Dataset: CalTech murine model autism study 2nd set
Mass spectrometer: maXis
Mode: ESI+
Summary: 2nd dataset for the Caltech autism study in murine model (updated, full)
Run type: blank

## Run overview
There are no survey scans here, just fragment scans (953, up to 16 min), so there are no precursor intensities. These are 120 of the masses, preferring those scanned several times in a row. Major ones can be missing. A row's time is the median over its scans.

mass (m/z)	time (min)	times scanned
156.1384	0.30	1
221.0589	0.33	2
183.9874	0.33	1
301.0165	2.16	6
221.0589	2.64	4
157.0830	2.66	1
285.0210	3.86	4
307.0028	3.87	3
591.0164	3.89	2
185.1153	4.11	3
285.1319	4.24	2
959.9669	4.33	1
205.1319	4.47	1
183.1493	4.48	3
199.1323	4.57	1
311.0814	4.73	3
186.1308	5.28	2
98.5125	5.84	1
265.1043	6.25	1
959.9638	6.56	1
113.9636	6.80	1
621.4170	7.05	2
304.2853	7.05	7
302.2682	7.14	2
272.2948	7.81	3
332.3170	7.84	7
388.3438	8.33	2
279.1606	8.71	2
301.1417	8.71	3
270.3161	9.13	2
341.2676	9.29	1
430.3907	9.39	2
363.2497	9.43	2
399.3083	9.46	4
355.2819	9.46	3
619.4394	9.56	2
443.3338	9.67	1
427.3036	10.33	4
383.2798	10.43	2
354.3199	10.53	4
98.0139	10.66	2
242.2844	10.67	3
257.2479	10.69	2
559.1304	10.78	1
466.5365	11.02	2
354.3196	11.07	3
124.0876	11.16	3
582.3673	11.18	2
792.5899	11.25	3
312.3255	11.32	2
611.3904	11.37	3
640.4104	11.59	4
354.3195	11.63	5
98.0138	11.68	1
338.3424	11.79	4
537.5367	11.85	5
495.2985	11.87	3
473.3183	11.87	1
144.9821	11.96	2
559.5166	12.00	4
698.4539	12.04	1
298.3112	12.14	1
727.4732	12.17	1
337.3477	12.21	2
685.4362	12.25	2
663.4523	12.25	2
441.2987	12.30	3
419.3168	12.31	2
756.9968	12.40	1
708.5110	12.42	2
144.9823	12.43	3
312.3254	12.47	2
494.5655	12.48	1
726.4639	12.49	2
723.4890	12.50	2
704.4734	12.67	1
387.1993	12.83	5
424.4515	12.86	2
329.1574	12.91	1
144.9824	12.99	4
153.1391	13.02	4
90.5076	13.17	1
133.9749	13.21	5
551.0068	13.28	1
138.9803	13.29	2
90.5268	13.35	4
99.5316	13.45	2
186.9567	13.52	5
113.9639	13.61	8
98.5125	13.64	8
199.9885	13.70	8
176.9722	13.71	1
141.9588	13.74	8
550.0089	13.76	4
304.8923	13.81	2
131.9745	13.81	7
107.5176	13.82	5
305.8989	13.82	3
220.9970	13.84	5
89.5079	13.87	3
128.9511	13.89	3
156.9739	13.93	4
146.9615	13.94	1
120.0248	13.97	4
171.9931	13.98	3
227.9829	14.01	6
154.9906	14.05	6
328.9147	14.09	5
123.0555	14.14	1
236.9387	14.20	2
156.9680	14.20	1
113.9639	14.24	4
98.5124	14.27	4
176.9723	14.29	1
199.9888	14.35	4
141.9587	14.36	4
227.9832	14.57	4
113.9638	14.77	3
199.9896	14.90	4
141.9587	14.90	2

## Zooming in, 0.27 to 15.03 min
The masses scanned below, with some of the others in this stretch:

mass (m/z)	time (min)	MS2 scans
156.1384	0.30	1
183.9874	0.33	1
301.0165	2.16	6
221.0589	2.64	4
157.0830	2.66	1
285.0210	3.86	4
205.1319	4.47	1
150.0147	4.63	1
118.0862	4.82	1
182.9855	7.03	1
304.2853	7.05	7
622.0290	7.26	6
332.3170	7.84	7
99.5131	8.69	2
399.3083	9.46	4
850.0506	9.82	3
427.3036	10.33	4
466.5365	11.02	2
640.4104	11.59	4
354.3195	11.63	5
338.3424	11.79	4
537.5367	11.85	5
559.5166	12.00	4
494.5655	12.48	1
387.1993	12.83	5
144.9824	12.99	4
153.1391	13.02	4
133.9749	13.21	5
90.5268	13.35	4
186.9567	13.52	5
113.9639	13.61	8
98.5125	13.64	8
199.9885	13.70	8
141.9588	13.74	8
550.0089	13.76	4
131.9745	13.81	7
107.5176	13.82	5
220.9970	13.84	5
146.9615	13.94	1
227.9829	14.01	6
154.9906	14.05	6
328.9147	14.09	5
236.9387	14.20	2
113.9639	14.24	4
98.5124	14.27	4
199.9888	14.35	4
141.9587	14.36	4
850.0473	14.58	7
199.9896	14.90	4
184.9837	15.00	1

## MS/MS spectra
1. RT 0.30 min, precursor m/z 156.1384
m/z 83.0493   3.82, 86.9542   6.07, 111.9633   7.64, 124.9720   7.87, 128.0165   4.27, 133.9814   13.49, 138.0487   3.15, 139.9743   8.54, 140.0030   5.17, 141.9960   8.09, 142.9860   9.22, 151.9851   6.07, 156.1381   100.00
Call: Tentative composition C9H18NO+.

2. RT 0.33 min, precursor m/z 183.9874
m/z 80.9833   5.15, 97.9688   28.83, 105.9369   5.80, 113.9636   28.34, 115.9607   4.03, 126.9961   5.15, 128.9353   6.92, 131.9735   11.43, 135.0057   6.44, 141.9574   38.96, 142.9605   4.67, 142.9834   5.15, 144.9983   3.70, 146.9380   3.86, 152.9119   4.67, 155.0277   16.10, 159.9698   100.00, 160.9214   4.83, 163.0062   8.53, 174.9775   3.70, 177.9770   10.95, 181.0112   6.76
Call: Likely inorganic or metal-containing ion.

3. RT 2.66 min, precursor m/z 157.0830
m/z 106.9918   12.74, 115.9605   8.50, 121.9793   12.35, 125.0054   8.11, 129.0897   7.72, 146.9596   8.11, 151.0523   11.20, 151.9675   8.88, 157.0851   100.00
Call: Tentative composition C6H14NaO3+. This spectrum alone may not be enough to confirm it.

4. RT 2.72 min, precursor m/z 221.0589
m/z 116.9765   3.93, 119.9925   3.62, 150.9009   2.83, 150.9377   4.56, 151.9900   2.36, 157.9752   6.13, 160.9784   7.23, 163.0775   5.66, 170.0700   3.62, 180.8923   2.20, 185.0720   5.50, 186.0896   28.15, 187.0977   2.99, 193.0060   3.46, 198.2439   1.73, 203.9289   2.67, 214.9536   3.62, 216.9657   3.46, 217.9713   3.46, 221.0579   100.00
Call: Composition C10H10ClN4+; not identified further. A better scan would help confirm this.

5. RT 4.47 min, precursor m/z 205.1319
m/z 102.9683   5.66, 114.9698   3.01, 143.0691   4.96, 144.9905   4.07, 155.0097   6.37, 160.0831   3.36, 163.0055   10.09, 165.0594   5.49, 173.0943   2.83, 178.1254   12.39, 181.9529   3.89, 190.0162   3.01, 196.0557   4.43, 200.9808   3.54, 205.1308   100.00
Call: Tentative composition C10H18N2NaO+. A better scan would help confirm this.

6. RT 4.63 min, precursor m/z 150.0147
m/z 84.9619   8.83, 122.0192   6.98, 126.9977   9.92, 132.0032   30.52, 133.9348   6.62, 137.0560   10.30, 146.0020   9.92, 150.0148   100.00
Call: Losses from the precursor: H2O to 132.0032, CO to 122.0192. No formula scored well. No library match.

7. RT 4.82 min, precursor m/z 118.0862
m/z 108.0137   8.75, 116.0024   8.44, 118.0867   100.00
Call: Tentative composition C5H12NO2+.

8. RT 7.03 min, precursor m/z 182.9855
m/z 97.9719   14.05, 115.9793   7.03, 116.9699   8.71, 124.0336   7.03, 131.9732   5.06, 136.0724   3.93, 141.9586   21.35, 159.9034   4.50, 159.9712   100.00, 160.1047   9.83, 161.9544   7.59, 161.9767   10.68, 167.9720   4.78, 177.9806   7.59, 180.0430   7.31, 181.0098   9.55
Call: Likely inorganic or metal-containing ion.

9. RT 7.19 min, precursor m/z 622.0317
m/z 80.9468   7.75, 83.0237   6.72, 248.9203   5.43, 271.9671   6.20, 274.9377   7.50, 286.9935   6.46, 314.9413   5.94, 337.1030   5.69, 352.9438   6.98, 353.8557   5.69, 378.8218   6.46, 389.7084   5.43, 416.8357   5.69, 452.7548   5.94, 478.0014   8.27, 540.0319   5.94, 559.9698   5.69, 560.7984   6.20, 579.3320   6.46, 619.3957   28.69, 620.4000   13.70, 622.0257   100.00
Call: No formula scored well. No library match.

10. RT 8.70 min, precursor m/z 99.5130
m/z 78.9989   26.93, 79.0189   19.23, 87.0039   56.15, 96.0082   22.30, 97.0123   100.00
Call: No formula scored well. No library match.

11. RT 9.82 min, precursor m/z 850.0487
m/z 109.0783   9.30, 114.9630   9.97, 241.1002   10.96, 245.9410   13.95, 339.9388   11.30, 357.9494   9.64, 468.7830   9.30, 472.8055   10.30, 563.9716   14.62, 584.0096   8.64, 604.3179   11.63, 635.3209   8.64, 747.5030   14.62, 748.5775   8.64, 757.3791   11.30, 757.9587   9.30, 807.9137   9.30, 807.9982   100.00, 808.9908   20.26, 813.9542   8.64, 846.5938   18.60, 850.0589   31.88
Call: Losses from the precursor: C3H6 to 807.9982. No formula scored well. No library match.

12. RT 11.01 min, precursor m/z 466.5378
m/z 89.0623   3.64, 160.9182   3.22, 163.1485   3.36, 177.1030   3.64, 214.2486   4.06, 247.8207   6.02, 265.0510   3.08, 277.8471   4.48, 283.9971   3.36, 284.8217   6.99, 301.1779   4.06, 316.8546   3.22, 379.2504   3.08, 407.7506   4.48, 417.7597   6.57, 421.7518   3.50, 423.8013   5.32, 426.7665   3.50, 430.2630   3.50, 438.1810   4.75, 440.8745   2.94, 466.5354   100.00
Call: Tentative composition C32H68N+. A better scan would help confirm this.

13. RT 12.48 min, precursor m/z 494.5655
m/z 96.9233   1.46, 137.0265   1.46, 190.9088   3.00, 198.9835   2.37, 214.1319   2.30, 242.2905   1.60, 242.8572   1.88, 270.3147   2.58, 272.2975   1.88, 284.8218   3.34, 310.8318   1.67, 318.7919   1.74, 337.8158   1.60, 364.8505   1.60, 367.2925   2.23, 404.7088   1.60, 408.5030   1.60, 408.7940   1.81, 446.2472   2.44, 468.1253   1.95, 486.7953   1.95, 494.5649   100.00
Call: Tentative composition C34H72N+.

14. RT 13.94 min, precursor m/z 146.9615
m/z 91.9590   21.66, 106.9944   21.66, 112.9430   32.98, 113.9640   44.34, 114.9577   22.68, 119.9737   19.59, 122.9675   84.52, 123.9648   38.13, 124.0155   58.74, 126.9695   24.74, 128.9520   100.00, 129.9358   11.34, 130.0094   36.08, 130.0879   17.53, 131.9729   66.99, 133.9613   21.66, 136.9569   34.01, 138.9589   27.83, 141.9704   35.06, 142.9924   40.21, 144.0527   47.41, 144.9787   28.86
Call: Tentative composition C2H5Cl2O3+. Another ion of the same compound would help confirm this. Some main peaks are unassigned, so the spectrum may be mixed.

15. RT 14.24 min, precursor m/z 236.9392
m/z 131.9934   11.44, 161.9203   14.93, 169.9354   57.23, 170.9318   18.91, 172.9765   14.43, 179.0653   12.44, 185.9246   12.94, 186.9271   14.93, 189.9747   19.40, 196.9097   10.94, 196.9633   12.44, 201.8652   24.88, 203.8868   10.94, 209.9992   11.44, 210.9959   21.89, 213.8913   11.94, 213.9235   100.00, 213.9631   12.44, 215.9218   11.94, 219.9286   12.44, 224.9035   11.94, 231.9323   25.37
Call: Likely inorganic or metal-containing ion. A better scan would help confirm this.

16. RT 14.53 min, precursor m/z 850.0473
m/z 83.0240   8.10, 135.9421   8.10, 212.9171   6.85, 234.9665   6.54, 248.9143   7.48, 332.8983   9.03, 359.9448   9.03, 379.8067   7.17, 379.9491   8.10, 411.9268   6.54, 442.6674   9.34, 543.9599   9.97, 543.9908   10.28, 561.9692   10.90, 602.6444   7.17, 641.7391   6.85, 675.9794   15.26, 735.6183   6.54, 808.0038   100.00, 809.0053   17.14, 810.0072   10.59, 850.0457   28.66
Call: Losses from the precursor: C3H6 to 808.0038. No formula scored well. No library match.

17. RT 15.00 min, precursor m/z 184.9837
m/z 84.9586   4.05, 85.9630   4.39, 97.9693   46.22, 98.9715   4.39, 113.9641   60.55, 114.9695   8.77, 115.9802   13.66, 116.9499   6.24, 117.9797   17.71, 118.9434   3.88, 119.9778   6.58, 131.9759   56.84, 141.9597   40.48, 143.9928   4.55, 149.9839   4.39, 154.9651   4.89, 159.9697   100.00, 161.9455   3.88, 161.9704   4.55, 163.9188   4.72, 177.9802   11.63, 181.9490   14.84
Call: Likely inorganic or metal-containing ion.

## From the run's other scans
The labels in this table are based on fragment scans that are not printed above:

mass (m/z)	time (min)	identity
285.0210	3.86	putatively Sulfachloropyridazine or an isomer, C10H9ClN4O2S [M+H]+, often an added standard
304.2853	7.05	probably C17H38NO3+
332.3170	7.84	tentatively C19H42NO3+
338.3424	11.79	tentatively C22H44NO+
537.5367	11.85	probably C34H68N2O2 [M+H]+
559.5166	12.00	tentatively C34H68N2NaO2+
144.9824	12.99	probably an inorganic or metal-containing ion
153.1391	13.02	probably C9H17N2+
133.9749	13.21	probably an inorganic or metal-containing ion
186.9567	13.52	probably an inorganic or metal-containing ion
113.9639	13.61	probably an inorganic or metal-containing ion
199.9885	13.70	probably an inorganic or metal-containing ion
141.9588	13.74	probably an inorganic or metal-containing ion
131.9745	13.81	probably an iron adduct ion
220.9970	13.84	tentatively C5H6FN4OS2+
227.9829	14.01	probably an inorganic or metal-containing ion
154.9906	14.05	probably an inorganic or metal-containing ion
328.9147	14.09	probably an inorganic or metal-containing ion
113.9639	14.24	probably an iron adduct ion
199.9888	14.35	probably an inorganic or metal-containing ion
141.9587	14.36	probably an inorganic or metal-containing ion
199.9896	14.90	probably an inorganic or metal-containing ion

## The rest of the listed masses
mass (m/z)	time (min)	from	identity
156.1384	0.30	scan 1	tentatively C9H18NO+
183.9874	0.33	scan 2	probably an inorganic or metal-containing ion
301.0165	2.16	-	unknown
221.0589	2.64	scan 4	probably C10H10ClN4+
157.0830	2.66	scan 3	tentatively C6H14NaO3+
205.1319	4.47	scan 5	tentatively C10H18N2NaO+
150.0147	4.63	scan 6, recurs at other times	unknown (perhaps background, or a peak's tail)
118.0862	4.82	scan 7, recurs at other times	tentatively C5H12NO2+ (perhaps background, or a peak's tail)
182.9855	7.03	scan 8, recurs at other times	probably an inorganic or metal-containing ion (perhaps background, or a peak's tail)
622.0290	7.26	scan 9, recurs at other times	unknown (perhaps background, or a peak's tail)
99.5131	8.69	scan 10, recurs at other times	unknown (perhaps background, or a peak's tail)
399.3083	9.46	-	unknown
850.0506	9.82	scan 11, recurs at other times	unknown (perhaps background, or a peak's tail)
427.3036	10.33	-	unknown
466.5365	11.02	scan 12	tentatively C32H68N+
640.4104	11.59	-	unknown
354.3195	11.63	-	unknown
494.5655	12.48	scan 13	tentatively C34H72N+
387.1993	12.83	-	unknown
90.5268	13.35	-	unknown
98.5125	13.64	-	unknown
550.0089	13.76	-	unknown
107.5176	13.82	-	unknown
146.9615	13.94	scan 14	tentatively C2H5Cl2O3+ (the spectrum may be mixed)
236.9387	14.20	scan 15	probably an inorganic or metal-containing ion
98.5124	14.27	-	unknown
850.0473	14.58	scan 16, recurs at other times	unknown (perhaps background, or a peak's tail)
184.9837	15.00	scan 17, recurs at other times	probably an inorganic or metal-containing ion (perhaps background, or a peak's tail)